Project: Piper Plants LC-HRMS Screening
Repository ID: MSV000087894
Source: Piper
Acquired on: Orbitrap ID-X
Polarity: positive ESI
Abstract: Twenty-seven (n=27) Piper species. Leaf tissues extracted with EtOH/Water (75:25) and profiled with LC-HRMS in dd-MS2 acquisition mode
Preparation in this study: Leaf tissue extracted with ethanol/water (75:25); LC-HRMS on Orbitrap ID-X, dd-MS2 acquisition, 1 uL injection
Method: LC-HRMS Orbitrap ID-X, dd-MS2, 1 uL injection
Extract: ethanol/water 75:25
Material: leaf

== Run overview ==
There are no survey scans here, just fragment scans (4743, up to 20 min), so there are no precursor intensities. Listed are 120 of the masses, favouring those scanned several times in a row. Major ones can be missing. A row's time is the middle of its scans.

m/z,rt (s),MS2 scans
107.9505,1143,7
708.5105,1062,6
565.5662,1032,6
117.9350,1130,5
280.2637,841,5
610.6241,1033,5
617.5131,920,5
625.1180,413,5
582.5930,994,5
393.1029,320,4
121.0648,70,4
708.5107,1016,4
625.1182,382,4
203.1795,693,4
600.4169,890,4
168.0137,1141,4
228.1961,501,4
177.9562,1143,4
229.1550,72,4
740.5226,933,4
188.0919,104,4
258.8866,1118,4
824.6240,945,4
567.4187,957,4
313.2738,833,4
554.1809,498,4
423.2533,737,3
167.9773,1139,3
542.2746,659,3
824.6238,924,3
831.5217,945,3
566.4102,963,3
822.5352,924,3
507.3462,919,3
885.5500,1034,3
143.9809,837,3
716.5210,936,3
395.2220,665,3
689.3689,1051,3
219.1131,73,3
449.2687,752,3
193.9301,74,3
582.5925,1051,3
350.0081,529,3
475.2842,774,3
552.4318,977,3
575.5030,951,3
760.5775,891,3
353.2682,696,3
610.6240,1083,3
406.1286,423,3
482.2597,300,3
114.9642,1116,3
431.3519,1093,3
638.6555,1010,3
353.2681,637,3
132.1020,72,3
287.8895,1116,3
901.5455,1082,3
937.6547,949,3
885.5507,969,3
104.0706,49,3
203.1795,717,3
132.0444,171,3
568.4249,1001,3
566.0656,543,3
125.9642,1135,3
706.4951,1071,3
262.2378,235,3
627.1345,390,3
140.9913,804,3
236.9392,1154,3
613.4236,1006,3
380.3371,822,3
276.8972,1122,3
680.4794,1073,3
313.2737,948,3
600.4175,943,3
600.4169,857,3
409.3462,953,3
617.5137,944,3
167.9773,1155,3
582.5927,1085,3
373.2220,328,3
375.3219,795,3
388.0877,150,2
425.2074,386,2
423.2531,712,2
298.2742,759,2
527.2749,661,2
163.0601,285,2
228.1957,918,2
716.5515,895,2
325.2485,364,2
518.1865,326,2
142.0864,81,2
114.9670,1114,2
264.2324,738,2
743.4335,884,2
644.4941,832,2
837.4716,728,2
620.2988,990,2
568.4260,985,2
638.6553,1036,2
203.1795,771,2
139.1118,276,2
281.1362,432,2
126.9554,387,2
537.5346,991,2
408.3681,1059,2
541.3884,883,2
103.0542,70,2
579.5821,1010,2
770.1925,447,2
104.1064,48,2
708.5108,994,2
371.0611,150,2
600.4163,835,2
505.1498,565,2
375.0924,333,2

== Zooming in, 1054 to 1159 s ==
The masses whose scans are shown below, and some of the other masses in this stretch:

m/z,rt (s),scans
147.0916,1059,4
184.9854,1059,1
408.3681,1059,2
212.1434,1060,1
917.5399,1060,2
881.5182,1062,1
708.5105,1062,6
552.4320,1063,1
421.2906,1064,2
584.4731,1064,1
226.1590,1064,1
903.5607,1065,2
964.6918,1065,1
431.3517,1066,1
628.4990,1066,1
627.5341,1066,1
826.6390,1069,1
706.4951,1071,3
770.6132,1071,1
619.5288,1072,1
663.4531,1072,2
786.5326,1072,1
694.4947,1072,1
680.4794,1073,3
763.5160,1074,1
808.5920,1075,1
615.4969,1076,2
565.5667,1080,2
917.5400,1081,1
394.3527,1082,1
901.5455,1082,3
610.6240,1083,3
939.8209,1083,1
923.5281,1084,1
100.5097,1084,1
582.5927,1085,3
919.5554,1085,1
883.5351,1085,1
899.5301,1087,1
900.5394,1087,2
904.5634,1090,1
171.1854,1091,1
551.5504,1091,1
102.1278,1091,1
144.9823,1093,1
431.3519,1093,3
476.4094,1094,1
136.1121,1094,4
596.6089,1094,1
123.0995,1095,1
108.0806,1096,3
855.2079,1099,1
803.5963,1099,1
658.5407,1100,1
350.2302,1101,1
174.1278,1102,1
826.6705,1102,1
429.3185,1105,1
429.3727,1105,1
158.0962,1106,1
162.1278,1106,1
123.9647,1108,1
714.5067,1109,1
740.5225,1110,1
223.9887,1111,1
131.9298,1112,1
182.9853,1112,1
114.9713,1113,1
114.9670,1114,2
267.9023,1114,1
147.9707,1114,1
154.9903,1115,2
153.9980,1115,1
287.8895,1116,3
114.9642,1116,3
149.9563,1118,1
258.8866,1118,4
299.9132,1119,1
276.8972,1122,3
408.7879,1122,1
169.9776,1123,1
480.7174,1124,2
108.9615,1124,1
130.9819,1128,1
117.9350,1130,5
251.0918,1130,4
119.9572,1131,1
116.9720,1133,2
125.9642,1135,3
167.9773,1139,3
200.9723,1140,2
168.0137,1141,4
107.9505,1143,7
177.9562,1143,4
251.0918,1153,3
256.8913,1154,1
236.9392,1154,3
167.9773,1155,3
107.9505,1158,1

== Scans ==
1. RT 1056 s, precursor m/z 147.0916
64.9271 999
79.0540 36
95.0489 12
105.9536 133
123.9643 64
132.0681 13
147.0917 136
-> Tentative composition C9H11N2+. This spectrum alone may not be enough to confirm it. Much of the strong signal is not assigned to this ion.

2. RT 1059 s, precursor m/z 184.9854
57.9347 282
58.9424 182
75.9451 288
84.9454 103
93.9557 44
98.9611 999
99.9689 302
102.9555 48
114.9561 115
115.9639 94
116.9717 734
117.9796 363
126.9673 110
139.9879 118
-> Reads as inorganic or metal-containing ion. Estimated probability 0.80.

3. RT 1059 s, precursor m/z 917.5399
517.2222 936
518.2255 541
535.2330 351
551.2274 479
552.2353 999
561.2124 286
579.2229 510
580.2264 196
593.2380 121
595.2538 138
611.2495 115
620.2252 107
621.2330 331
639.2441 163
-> Likely formula C55H72N4O8 ([M+H]+, ion C55H73N4O8+). Estimated probability 0.74.
Chance of each structure for C55H72N4O8 [M+H]+:
  C=CC1=C(C)C2=NC1=CC1=NC(=C(CC)C1=CO)C=C1N=C3C(=C1C)C(=O)OC(O)(C(=O)OC)C3=C1NC(=C2)C(C)C1CCC(=O)OCC=C(C)CCCC(C)CCCC(C)CCCC(C)C (0.45)
  not listed (0.55)
Annotated peaks:
  551.2274: C32H31N4O5+
  561.2124: C33H29N4O5+
  579.2229: C33H31N4O6+
  593.2380: C34H33N4O6+
  595.2538: C34H35N4O6+
  611.2495: C34H35N4O7+
  621.2330: C35H33N4O7+
  639.2441: C35H35N4O8+

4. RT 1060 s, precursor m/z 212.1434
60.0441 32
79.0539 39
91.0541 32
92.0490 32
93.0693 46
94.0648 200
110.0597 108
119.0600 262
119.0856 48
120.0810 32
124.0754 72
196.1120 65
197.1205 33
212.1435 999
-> Tentative composition C15H18N+. Estimated probability 0.70.
Annotated peaks:
  79.0539: C6H7+
  91.0541: C7H7+
  92.0490: C6H6N+
  93.0693: C7H9+
  94.0648: C6H8N+
  119.0856: C9H11+ (C6H7N lost)
  120.0810: C8H10N+ (C7H8 lost)
  196.1120: C14H14N+ (CH4 lost)
  197.1205: C14H15N+•
  212.1435: C15H18N+ precursor

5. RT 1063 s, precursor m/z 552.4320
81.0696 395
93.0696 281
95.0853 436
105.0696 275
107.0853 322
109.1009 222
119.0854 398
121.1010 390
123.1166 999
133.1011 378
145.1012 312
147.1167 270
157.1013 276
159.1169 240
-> Low-mass fragments fit 159.1169 C12H15+, 157.1013 C12H13+, 147.1167 C11H15+, 145.1012 C11H13+, 133.1011 C10H13+, 123.1166 C9H15+, 121.1010 C9H13+, 119.0854 C9H11+, 109.1009 C8H13+, 107.0853 C8H11+, 105.0696 C8H9+, 95.0853 C7H11+, 93.0696 C7H9+, 81.0696 C6H9+. No formula scored well. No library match.

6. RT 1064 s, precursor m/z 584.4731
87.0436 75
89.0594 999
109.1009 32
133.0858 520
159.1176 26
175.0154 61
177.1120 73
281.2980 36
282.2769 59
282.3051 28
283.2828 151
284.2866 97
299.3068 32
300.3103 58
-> [M+NH4]+ of C30H62O9; a weak lead is CCCCCCCCCCCCCCOCCOCCOCCOCCOCCOCCOCCOCCO or something close to it. Estimated probability 0.58.
Annotated peaks:
  87.0436: C4H7O2+
  89.0594: C4H9O2+
  133.0858: C6H13O3+
  177.1120: C8H17O4+

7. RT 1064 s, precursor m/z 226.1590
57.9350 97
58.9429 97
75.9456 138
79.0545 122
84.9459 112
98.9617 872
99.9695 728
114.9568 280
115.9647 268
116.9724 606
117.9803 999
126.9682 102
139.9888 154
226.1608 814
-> Low-mass fragments fit 79.0545 C6H7+. No formula scored well. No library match.

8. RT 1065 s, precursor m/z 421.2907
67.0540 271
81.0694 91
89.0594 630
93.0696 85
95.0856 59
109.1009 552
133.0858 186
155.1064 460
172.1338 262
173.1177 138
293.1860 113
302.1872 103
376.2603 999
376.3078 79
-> Low-mass fragments fit 155.1064 C9H15O2+, 133.0858 C6H13O3+, 109.1009 C8H13+, 95.0856 C7H11+, 93.0696 C7H9+, 89.0594 C4H9O2+, 81.0694 C6H9+, 67.0540 C5H7+. Commonly read as 133.0858 (polyethylene glycol unit), 89.0594 (polyethylene glycol unit), though other structures fit. No formula scored well. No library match.

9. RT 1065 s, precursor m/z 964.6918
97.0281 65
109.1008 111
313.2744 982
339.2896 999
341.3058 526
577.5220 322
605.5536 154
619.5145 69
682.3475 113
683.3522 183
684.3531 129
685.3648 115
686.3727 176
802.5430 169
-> Low-mass fragments fit 109.1008 C8H13+, 97.0281 C5H5O2+. No formula scored well. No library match.

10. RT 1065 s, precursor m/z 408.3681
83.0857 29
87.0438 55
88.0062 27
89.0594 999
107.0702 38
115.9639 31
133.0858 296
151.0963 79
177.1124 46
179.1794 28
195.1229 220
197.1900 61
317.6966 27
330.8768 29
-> [M+NH4]+ of C22H46O5; a weak lead is 2-[2-[2-(2-tetradecoxyethoxy)ethoxy]ethoxy]ethanol, CCCCCCCCCCCCCCOCCOCCOCCOCCO or something close to it. Estimated probability 0.64.
Annotated peaks:
  87.0438: C4H7O2+
  151.0963: C6H15O4+
  195.1229: C8H19O5+
  197.1900: C13H25O+

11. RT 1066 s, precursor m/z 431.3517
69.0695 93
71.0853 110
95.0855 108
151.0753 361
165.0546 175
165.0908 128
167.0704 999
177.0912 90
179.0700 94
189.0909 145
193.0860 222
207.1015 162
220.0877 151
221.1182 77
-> Likely formula C28H46O3 ([M+H]+, ion C28H47O3+). Estimated probability 0.74.
Chance of each structure for C28H46O3 [M+H]+:
  CC(=CCC1=C(O)C(C)=C(C)C(=O)C1=O)CCCC(C)CCCC(C)CCCC(C)C (0.25)
  CC1=C(C)C2=C(CCC(C)(CCCC(C)CCCC(C)CCCC(C)C)O2)C(=O)C1=O (0.19)
  2-hexadecyl-2,7,8-trimethyl-3,4-dihydrochromene-5,6-dione, CCCCCCCCCCCCCCCCC1(C)CCC2=C(O1)C(C)=C(C)C(=O)C2=O (0.03)
  not listed (0.53)
Annotated peaks:
  69.0695: C5H9+
  71.0853: C5H11+
  95.0855: C7H11+
  151.0753: C9H11O2+
  165.0546: C9H9O3+
  165.0908: C10H13O2+
  167.0704: C9H11O3+
  177.0912: C11H13O2+
  179.0700: C10H11O3+
  189.0909: C12H13O2+
  193.0860: C11H13O3+
  207.1015: C12H15O3+

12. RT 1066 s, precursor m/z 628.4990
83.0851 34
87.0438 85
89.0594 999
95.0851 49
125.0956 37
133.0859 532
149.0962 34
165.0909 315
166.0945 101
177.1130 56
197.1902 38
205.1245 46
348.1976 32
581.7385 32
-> Likely formula C32H66O10 ([M+NH4]+, ion C32H70NO10+). Estimated probability 0.84.
Chance of each structure for C32H66O10 [M+NH4]+:
  CCCCCCCCCCCCCCOCCOCCOCCOCCOCCOCCOCCOCCOCCO (0.51)
  not listed (0.49)
Annotated peaks:
  87.0438: C4H7O2+
  89.0594: C4H9O2+
  95.0851: C7H11+
  133.0859: C6H13O3+
  165.0909: C10H13O2+

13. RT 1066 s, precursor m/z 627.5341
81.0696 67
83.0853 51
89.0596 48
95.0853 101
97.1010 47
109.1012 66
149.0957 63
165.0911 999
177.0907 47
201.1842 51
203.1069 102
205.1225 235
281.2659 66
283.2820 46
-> Tentative composition C41H71O4+. Estimated probability 0.68.
Annotated peaks:
  81.0696: C6H9+
  83.0853: C6H11+
  95.0853: C7H11+
  97.1010: C7H13+
  109.1012: C8H13+
  149.0957: C10H13O+
  165.0911: C10H13O2+
  177.0907: C11H13O2+
  201.1842: C12H25O2+
  203.1069: C13H15O2+
  205.1225: C13H17O2+

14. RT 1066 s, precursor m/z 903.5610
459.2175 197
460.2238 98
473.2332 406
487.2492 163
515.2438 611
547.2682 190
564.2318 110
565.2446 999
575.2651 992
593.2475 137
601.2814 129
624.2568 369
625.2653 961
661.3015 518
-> Tentative composition C55H75N4O7+. A better scan would help confirm this. Estimated probability 0.66.
Chance of each structure for C55H74N4O7 [M+H]+:
  C=Cc1c(C)c2cc3nc(c4c5nc(cc6[nH]c(cc1[nH]2)c(C)c6CC)C(C)=C5C(=O)OC4(O)C(=O)OC)C(CCC(=O)OCC=C(C)CCCC(C)CCCC(C)CCCC(C)C)C3C (0.38)
  not listed (0.62)
Annotated peaks:
  487.2492: C32H31N4O+
  565.2446: C33H33N4O5+
  575.2651: C35H35N4O4+
  624.2568: C35H36N4O7+•
  625.2653: C35H37N4O7+
  661.3015: C39H41N4O6+

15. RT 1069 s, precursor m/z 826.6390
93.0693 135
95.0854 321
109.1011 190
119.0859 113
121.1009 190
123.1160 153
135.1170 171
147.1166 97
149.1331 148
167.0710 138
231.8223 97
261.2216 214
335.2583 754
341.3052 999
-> Low-mass fragments fit 147.1166 C11H15+, 135.1170 C10H15+, 123.1160 C9H15+, 121.1009 C9H13+, 119.0859 C9H11+, 109.1011 C8H13+, 95.0854 C7H11+, 93.0693 C7H9+. No formula scored well. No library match.

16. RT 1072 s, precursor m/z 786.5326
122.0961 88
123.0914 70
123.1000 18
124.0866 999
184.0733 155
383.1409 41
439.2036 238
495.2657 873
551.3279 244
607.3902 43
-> Low-mass fragments fit 124.0866 C6H10N3+, 123.0914 C7H11N2+, 122.0961 C8H12N+. No formula scored well. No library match.

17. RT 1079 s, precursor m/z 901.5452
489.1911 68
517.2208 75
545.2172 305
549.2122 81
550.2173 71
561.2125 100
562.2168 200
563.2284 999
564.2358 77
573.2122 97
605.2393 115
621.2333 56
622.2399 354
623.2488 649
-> Tentative composition C55H73N4O7+. Estimated probability 0.64.
Chance of each structure for C55H72N4O7 [M+H]+:
  C=CC1=C(C)C2=NC1=CC1=NC(=C(CC)C1=CO)C=c1[nH]c3c(c1C)C(=O)C(O)(C(=O)OC)C=3C1=NC(=C2)C(C)C1CCC(=O)OCC=C(C)CCCC(C)CCCC(C)CCCC(C)C (0.50)
  not listed (0.50)
Annotated peaks:
  545.2172: C33H29N4O4+
  549.2122: C32H29N4O5+
  561.2125: C33H29N4O5+
  563.2284: C33H31N4O5+
  573.2122: C34H29N4O5+
  605.2393: C35H33N4O6+
  621.2333: C35H33N4O7+
  622.2399: C35H34N4O7+•
  623.2488: C35H35N4O7+

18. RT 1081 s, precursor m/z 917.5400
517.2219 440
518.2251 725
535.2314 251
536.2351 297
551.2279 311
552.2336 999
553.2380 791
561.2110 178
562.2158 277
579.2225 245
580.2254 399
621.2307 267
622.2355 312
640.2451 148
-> Likely formula C55H72N4O8 ([M+H]+, ion C55H73N4O8+). Estimated probability 0.71. Likely class: Tetrapyrroles and derivatives.
Chance of each structure for C55H72N4O8 [M+H]+:
  C=CC1=C(C)C2=NC1=CC1=NC(=C(CC)C1=CO)C=C1N=C3C(=C1C)C(=O)OC(O)(C(=O)OC)C3=C1NC(=C2)C(C)C1CCC(=O)OCC=C(C)CCCC(C)CCCC(C)CCCC(C)C (0.45)
  not listed (0.55)
Annotated peaks:
  536.2351: C38H32O3+•
  551.2279: C32H31N4O5+
  552.2336: C29H34N3O8+
  553.2380: C38H33O4+
  561.2110: C33H29N4O5+
  562.2158: C30H32N3O8+
  579.2225: C33H31N4O6+

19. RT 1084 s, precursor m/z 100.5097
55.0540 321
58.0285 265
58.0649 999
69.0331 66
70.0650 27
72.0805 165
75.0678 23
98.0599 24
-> No formula scored well. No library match.

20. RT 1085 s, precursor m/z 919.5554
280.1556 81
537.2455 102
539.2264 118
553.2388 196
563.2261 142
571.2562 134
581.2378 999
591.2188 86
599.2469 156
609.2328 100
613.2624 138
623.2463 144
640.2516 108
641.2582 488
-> Likely formula C55H74N4O8 ([M+H]+, ion C55H75N4O8+). A better scan would help confirm this. Estimated probability 0.76.
Chance of each structure for C55H74N4O8 [M+H]+:
  CCC1=C(C=O)c2cc3[nH]c(cc4nc(c5c6[nH]c(cc1n2)c(C)c6C(=O)C5C(=O)OC)C(CCC(=O)OCC=C(C)CCCC(C)CCCC(C)CCCC(C)C)C4C)c(C)c3C(O)CO (in silico) (0.09)
  CCC1=C(C)C2=CC3=NC(=C(C)C3=C(C)O)C=C3NC(=C4C5=NC(=CC1=N2)C(C)=C5C(=O)OC4(O)C(=O)OC)C(CCC(=O)OCC=C(C)CCCC(C)CCCC(C)CCCC(C)C)C3C (0.04)
  not listed (0.87)
Annotated peaks:
  539.2264: C31H31N4O5+
  553.2388: C29H35N3O8+•
  563.2261: C33H31N4O5+
  581.2378: C33H33N4O6+
  599.2469: C33H35N4O7+
  609.2328: C34H33N4O7+
  613.2624: C34H37N4O7+
  640.2516: C35H36N4O8+•
  641.2582: C35H37N4O8+

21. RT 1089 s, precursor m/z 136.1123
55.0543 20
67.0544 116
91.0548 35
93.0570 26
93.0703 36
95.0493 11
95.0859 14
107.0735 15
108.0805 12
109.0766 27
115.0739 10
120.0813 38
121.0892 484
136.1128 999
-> Ion formula C9H14N+; adduct and structure open. Estimated probability 1.00.
Annotated peaks:
  55.0543: C4H7+ (C5H7N lost)
  67.0544: C5H7+ (C4H7N lost)
  91.0548: C7H7+ (C2H7N lost)
  93.0703: C7H9+ (C2H5N lost)
  120.0813: C8H10N+ (CH4 lost)
  121.0892: C8H11N+•
  136.1128: C9H14N+ precursor

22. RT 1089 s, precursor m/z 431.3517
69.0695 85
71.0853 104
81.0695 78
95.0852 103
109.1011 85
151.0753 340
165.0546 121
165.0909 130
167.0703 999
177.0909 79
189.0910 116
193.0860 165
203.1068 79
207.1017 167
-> Ion formula C28H47O3+; adduct and structure open. Estimated probability 0.99.
Annotated peaks:
  69.0695: C5H9+
  71.0853: C5H11+
  81.0695: C6H9+
  95.0852: C7H11+
  109.1011: C8H13+
  151.0753: C9H11O2+
  165.0546: C9H9O3+
  165.0909: C10H13O2+
  167.0703: C9H11O3+
  177.0909: C11H13O2+
  189.0910: C12H13O2+
  193.0860: C11H13O3+
  203.1068: C13H15O2+
  207.1017: C12H15O3+

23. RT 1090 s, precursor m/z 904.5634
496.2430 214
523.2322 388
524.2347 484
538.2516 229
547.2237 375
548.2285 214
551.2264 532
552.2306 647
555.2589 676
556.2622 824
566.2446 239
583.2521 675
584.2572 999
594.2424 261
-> Tentative composition C55H75N4O7+. The selected precursor is its M+1 isotope peak. Estimated probability 0.66.

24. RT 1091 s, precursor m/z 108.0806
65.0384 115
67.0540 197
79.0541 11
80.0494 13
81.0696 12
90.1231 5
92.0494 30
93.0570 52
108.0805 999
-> Ion formula C7H10N+; adduct and structure open. Estimated probability 1.00. Likely class: Pyridines and derivatives.
Annotated peaks:
  65.0384: C5H5+ (C2H5N lost)
  67.0540: C5H7+ (C2H3N lost)
  79.0541: C6H7+ (CH3N lost)
  80.0494: C5H6N+ (C2H4 lost)
  81.0696: C6H9+ (HCN lost)
  92.0494: C6H6N+ (CH4 lost)
  93.0570: C6H7N+•
  108.0805: C7H10N+ precursor

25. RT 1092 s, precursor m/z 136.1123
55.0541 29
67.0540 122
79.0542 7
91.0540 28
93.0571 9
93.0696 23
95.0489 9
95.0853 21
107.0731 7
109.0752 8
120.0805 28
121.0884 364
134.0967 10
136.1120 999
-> Ion formula C9H14N+; adduct and structure open. Estimated probability 1.00.
Annotated peaks:
  55.0541: C4H7+ (C5H7N lost)
  67.0540: C5H7+ (C4H7N lost)
  91.0540: C7H7+ (C2H7N lost)
  93.0696: C7H9+ (C2H5N lost)
  95.0853: C7H11+ (C2H3N lost)
  120.0805: C8H10N+ (CH4 lost)
  121.0884: C8H11N+•
  136.1120: C9H14N+ precursor

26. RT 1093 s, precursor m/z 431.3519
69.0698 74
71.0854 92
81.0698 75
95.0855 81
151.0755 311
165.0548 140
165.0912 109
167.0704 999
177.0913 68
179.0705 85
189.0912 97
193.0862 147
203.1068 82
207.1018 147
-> Ion formula C28H47O3+; adduct and structure open. Estimated probability 0.99.
Annotated peaks:
  69.0698: C5H9+
  71.0854: C5H11+
  81.0698: C6H9+
  95.0855: C7H11+
  151.0755: C9H11O2+
  165.0548: C9H9O3+
  165.0912: C10H13O2+
  167.0704: C9H11O3+
  177.0913: C11H13O2+
  179.0705: C10H11O3+
  189.0912: C12H13O2+
  193.0862: C11H13O3+
  203.1068: C13H15O2+
  207.1018: C12H15O3+

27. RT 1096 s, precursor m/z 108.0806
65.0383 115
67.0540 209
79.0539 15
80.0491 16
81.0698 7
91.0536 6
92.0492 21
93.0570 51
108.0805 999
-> Ion formula C7H10N+; adduct and structure open. Estimated probability 1.00. Likely class: Pyridines and derivatives.
Annotated peaks:
  65.0383: C5H5+ (C2H5N lost)
  67.0540: C5H7+ (C2H3N lost)
  79.0539: C6H7+ (CH3N lost)
  80.0491: C5H6N+ (C2H4 lost)
  92.0492: C6H6N+ (CH4 lost)
  93.0570: C6H7N+•
  108.0805: C7H10N+ precursor

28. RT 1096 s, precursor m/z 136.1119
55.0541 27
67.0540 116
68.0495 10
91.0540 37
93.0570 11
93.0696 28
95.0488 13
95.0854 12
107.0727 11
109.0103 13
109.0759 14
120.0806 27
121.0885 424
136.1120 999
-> Ion formula C9H14N+; adduct and structure open. Estimated probability 1.00.
Annotated peaks:
  55.0541: C4H7+ (C5H7N lost)
  67.0540: C5H7+ (C4H7N lost)
  91.0540: C7H7+ (C2H7N lost)
  93.0696: C7H9+ (C2H5N lost)
  120.0806: C8H10N+ (CH4 lost)
  121.0885: C8H11N+•
  136.1120: C9H14N+ precursor

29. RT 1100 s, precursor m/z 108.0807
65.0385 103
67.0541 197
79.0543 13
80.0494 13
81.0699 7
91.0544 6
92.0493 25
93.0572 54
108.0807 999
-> Ion formula C7H10N+; adduct and structure open. Estimated probability 1.00. Likely class: Pyridines and derivatives.
Annotated peaks:
  65.0385: C5H5+ (C2H5N lost)
  67.0541: C5H7+ (C2H3N lost)
  79.0543: C6H7+ (CH3N lost)
  80.0494: C5H6N+ (C2H4 lost)
  92.0493: C6H6N+ (CH4 lost)
  93.0572: C6H7N+•
  108.0807: C7H10N+ precursor

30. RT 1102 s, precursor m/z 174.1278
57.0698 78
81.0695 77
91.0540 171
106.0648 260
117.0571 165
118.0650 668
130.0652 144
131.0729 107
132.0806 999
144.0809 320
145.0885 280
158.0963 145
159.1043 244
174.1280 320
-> [M+H]+, C12H15N, CC1=CC(C)(C)Nc2ccccc21, 2,2,4-Trimethyl-1,2-dihydroquinoline [level 2].
Annotated peaks:
  57.0698: C4H9+
  91.0540: C7H7+ (C5H9N lost)
  106.0648: C7H8N+ (C5H8 lost)
  117.0571: C8H7N+•
  118.0650: C8H8N+ (C4H8 lost)
  130.0652: C9H8N+ (C3H8 lost)
  131.0729: C9H9N+•
  132.0806: C9H10N+ (C3H6 lost)
  144.0809: C10H10N+ (C2H6 lost)
  145.0885: C10H11N+•
  158.0963: C11H12N+ (CH4 lost)
  159.1043: C11H13N+•
  174.1280: C12H16N+ precursor

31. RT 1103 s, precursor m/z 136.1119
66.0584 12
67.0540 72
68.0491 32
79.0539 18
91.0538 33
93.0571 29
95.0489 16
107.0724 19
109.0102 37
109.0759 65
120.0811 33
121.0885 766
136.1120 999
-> Ion formula C9H14N+; adduct and structure open. Estimated probability 1.00.
Annotated peaks:
  67.0540: C5H7+ (C4H7N lost)
  68.0491: C4H6N+ (C5H8 lost)
  91.0538: C7H7+ (C2H7N lost)
  120.0811: C8H10N+ (CH4 lost)
  121.0885: C8H11N+•
  136.1120: C9H14N+ precursor

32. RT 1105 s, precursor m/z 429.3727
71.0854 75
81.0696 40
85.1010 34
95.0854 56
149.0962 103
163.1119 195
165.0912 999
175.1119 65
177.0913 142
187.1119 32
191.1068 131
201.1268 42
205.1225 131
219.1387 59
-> Ion formula C29H49O2+; adduct and structure open. Estimated probability 0.98.
Chance of each structure for C29H48O2 [M+H]+:
  Cc1c(C)c2c(c(C)c1O)CCC(C)(C=CCC(C)CCCC(C)CCCC(C)C)O2 (0.26)
  not listed (0.74)
Annotated peaks:
  71.0854: C5H11+
  95.0854: C7H11+
  149.0962: C10H13O+
  163.1119: C11H15O+
  165.0912: C10H13O2+
  175.1119: C12H15O+
  177.0913: C11H13O2+
  191.1068: C12H15O2+
  201.1268: C14H17O+
  205.1225: C13H17O2+

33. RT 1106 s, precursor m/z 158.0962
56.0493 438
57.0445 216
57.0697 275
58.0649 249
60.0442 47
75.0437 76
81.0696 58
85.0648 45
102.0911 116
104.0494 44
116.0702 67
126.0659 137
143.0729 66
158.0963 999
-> Tentative composition C11H12N+. Possibly formed in the source.

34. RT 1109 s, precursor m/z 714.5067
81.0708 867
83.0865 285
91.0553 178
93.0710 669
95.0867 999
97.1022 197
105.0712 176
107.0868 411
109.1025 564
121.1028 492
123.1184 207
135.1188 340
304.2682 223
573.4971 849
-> Tentative composition C39H73NO8P+.

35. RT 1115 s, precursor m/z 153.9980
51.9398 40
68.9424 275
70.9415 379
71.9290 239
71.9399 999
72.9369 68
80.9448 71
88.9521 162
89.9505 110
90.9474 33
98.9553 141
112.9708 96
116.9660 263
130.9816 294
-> Reads as inorganic or metal-containing ion. Estimated probability 0.80.

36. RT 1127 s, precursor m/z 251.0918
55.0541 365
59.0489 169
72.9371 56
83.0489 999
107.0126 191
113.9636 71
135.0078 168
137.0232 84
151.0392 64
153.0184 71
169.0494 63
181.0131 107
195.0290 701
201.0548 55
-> Likely formula C13H14O5 ([M+H]+, ion C13H15O5+). Estimated probability 0.95.
Chance of each structure for C13H14O5 [M+H]+:
  Cyclolanceaefolic acid methyl ester, COC(=O)c1cc(O)c2c(c1)C(=O)CC(C)(C)O2 (0.14)
  lanceaefolic acid methyl ester, COC(=O)c1cc(O)c(O)c(C(=O)C=C(C)C)c1 (0.09)
  COC(=O)c1cc(O)cc2c1C(=O)CC(C)(C)O2 (0.08)
  not listed (0.69)
Annotated peaks:
  55.0541: C4H7+
  59.0489: C3H7O+
  83.0489: C5H7O+
  137.0232: C7H5O3+
  151.0392: C8H7O3+
  153.0184: C7H5O4+ (C6H10O lost)
  169.0494: C8H9O4+ (C5H6O lost)
  181.0131: C8H5O5+ (C5H10 lost)
  195.0290: C9H7O5+ (C4H8 lost)
  201.0548: C12H9O3+

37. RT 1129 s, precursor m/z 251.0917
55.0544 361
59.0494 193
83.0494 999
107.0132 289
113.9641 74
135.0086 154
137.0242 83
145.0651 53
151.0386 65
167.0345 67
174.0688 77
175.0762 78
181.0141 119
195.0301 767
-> Likely formula C13H14O5 ([M+H]+, ion C13H15O5+). Estimated probability 0.95.
Chance of each structure for C13H14O5 [M+H]+:
  Cyclolanceaefolic acid methyl ester, COC(=O)c1cc(O)c2c(c1)C(=O)CC(C)(C)O2 (0.14)
  lanceaefolic acid methyl ester, COC(=O)c1cc(O)c(O)c(C(=O)C=C(C)C)c1 (0.09)
  COC(=O)c1cc(O)cc2c1C(=O)CC(C)(C)O2 (0.08)
  not listed (0.69)
Annotated peaks:
  55.0544: C4H7+
  59.0494: C3H7O+
  83.0494: C5H7O+
  145.0651: C10H9O+
  151.0386: C8H7O3+
  167.0345: C8H7O4+ (C5H8O lost)

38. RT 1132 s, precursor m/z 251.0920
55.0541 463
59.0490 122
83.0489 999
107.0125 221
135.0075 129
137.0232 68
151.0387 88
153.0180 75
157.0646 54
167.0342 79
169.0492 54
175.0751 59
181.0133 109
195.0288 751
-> Likely formula C13H14O5 ([M+H]+, ion C13H15O5+). Estimated probability 0.95.
Chance of each structure for C13H14O5 [M+H]+:
  Cyclolanceaefolic acid methyl ester, COC(=O)c1cc(O)c2c(c1)C(=O)CC(C)(C)O2 (0.14)
  lanceaefolic acid methyl ester, COC(=O)c1cc(O)c(O)c(C(=O)C=C(C)C)c1 (0.09)
  COC(=O)c1cc(O)cc2c1C(=O)CC(C)(C)O2 (0.08)
  not listed (0.69)
Annotated peaks:
  55.0541: C4H7+
  59.0490: C3H7O+
  83.0489: C5H7O+
  137.0232: C7H5O3+
  151.0387: C8H7O3+
  153.0180: C7H5O4+ (C6H10O lost)
  157.0646: C11H9O+ (C2H6O4 lost)
  167.0342: C8H7O4+ (C5H8O lost)
  169.0492: C8H9O4+ (C5H6O lost)
  175.0751: C11H11O2+ (C2H4O3 lost)
  181.0133: C8H5O5+ (C5H10 lost)
  195.0288: C9H7O5+ (C4H8 lost)

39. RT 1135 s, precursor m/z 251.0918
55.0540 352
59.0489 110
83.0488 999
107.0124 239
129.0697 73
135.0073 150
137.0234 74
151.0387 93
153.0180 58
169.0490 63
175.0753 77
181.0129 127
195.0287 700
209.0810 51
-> Ion formula C13H15O5+; adduct and structure open. Estimated probability 0.99.
Annotated peaks:
  55.0540: C4H7+
  59.0489: C3H7O+
  83.0488: C5H7O+
  129.0697: C10H9+
  137.0234: C7H5O3+
  151.0387: C8H7O3+
  153.0180: C7H5O4+ (C6H10O lost)
  169.0490: C8H9O4+ (C5H6O lost)
  175.0753: C11H11O2+ (C2H4O3 lost)
  181.0129: C8H5O5+ (C5H10 lost)
  195.0287: C9H7O5+ (C4H8 lost)
  209.0810: C11H13O4+ (C2H2O lost)

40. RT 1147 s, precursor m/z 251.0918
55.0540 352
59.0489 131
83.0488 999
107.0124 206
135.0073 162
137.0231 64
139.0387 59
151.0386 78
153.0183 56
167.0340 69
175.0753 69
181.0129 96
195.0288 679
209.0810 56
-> Likely formula C13H14O5 ([M+H]+, ion C13H15O5+). Estimated probability 0.96.
Chance of each structure for C13H14O5 [M+H]+:
  Cyclolanceaefolic acid methyl ester, COC(=O)c1cc(O)c2c(c1)C(=O)CC(C)(C)O2 (0.14)
  lanceaefolic acid methyl ester, COC(=O)c1cc(O)c(O)c(C(=O)C=C(C)C)c1 (0.09)
  COC(=O)c1cc(O)cc2c1C(=O)CC(C)(C)O2 (0.08)
  not listed (0.69)
Annotated peaks:
  55.0540: C4H7+
  59.0489: C3H7O+
  83.0488: C5H7O+
  137.0231: C7H5O3+
  139.0387: C7H7O3+
  151.0386: C8H7O3+
  153.0183: C7H5O4+ (C6H10O lost)
  167.0340: C8H7O4+ (C5H8O lost)
  175.0753: C11H11O2+ (C2H4O3 lost)
  181.0129: C8H5O5+ (C5H10 lost)
  195.0288: C9H7O5+ (C4H8 lost)
  209.0810: C11H13O4+ (C2H2O lost)

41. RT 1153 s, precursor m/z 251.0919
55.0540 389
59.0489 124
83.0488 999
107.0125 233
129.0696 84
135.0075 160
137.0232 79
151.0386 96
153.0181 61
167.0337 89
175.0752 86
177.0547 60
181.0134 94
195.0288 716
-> Likely formula C13H14O5 ([M+H]+, ion C13H15O5+). Estimated probability 0.96.
Chance of each structure for C13H14O5 [M+H]+:
  Cyclolanceaefolic acid methyl ester, COC(=O)c1cc(O)c2c(c1)C(=O)CC(C)(C)O2 (0.14)
  lanceaefolic acid methyl ester, COC(=O)c1cc(O)c(O)c(C(=O)C=C(C)C)c1 (0.09)
  COC(=O)c1cc(O)cc2c1C(=O)CC(C)(C)O2 (0.08)
  not listed (0.69)
Annotated peaks:
  55.0540: C4H7+
  59.0489: C3H7O+
  83.0488: C5H7O+
  129.0696: C10H9+
  137.0232: C7H5O3+
  151.0386: C8H7O3+
  153.0181: C7H5O4+ (C6H10O lost)
  167.0337: C8H7O4+ (C5H8O lost)
  175.0752: C11H11O2+ (C2H4O3 lost)
  177.0547: C10H9O3+ (C3H6O2 lost)
  181.0134: C8H5O5+ (C5H10 lost)
  195.0288: C9H7O5+ (C4H8 lost)

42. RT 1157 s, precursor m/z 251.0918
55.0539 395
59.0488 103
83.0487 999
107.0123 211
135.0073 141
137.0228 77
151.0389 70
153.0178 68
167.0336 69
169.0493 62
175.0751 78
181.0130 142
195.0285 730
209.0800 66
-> Ion formula C13H15O5+; adduct and structure open. Estimated probability 0.99.
Annotated peaks:
  55.0539: C4H7+
  59.0488: C3H7O+
  83.0487: C5H7O+
  137.0228: C7H5O3+
  151.0389: C8H7O3+
  153.0178: C7H5O4+ (C6H10O lost)
  167.0336: C8H7O4+ (C5H8O lost)
  169.0493: C8H9O4+ (C5H6O lost)
  175.0751: C11H11O2+ (C2H4O3 lost)
  181.0130: C8H5O5+ (C5H10 lost)
  195.0285: C9H7O5+ (C4H8 lost)
  209.0800: C11H13O4+ (C2H2O lost)

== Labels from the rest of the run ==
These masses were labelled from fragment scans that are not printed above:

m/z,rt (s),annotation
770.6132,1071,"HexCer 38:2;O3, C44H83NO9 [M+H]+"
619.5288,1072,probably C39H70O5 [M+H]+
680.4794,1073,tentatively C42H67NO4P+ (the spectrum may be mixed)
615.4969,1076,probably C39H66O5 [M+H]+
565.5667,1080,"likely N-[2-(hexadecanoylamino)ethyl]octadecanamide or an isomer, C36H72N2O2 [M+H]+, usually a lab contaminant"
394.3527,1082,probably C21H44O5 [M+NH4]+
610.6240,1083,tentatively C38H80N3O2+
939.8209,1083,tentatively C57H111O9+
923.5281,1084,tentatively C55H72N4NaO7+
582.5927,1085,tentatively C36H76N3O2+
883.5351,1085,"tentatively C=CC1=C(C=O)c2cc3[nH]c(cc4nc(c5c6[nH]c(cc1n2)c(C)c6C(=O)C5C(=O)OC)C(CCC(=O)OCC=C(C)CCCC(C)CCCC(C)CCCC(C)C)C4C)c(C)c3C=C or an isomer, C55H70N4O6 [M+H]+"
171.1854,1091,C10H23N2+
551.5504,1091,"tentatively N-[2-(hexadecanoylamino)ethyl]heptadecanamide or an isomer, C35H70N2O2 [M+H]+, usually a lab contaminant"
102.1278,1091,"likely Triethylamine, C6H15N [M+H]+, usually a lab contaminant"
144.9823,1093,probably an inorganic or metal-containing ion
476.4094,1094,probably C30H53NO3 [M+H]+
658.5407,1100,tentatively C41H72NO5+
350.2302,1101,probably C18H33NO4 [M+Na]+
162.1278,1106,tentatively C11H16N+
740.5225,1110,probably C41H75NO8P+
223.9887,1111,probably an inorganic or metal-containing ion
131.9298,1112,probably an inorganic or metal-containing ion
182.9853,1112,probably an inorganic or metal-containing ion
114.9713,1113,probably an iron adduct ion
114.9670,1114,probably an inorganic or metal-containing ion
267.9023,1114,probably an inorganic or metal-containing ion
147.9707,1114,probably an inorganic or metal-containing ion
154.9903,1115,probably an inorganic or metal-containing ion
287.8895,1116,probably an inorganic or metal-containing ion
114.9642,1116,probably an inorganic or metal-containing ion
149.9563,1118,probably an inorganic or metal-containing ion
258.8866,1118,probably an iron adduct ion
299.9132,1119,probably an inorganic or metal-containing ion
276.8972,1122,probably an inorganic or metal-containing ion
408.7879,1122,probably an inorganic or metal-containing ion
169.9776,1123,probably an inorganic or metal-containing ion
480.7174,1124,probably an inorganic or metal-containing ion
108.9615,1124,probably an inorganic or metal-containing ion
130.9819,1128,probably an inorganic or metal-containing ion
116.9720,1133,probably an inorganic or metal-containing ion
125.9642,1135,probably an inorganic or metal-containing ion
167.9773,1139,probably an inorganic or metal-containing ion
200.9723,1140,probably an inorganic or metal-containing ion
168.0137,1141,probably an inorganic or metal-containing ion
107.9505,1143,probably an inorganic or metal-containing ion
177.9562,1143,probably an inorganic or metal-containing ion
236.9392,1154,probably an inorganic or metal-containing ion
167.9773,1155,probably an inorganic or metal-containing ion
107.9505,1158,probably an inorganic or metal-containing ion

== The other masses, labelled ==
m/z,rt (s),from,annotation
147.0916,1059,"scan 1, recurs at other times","tentatively C9H11N2+ (the spectrum may be mixed) (perhaps background, or a peak's tail)"
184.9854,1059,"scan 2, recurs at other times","probably an inorganic or metal-containing ion (perhaps background, or a peak's tail)"
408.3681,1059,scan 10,"tentatively 2-[2-[2-(2-tetradecoxyethoxy)ethoxy]ethoxy]ethanol or an isomer, C22H46O5 [M+NH4]+, usually a lab contaminant"
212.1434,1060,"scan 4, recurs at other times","tentatively C15H18N+ (perhaps background, or a peak's tail)"
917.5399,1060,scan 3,probably C55H72N4O8 [M+H]+
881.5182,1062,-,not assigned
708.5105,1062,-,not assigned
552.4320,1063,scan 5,not assigned
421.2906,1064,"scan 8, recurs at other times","not assigned (perhaps background, or a peak's tail)"
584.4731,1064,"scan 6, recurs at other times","tentatively CCCCCCCCCCCCCCOCCOCCOCCOCCOCCOCCOCCOCCO or an isomer, C30H62O9 [M+NH4]+, usually a lab contaminant (perhaps background, or a peak's tail)"
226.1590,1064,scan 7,not assigned
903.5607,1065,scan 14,tentatively C55H75N4O7+
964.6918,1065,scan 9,not assigned
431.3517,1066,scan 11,probably C28H46O3 [M+H]+
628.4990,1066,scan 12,probably C32H66O10 [M+NH4]+
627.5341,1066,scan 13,tentatively C41H71O4+
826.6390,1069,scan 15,not assigned
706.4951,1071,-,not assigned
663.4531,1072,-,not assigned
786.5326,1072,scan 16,not assigned
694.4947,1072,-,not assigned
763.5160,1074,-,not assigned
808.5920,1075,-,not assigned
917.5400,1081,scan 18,probably C55H72N4O8 [M+H]+
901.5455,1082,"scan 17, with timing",probably [M+H-H2O]+ of the molecule that gives 919.5554 (C55H74N4O8)
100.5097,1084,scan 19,not assigned
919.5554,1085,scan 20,probably C55H74N4O8 [M+H]+
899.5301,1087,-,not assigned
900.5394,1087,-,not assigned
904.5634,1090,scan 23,perhaps an isotope peak of C55H75N4O7+
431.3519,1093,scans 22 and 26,C28H47O3+
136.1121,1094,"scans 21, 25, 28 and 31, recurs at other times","C9H14N+ (perhaps background, or a peak's tail)"
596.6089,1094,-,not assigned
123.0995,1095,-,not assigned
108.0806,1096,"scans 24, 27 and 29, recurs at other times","C7H10N+ (perhaps background, or a peak's tail)"
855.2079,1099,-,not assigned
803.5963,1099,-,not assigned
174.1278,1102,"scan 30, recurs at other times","putatively 2,2,4-Trimethyl-1,2-dihydroquinoline, C12H15N [M+H]+, usually a lab contaminant (perhaps background, or a peak's tail)"
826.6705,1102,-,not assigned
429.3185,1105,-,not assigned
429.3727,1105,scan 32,C29H49O2+
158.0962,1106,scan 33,tentatively C11H12N+
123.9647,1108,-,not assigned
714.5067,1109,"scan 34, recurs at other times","tentatively C39H73NO8P+ (perhaps background, or a peak's tail)"
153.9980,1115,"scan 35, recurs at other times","probably an inorganic or metal-containing ion (perhaps background, or a peak's tail)"
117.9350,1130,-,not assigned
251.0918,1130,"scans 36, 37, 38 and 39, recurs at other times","probably C13H14O5 [M+H]+ (perhaps background, or a peak's tail)"
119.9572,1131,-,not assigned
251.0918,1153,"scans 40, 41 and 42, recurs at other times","probably C13H14O5 [M+H]+ (perhaps background, or a peak's tail)"
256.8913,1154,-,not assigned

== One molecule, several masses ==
- At 1085 s, 2 masses probably come from one molecule, C55H74N4O8: 919.5554 [M+H]+ and 901.5455 [M+H-H2O]+.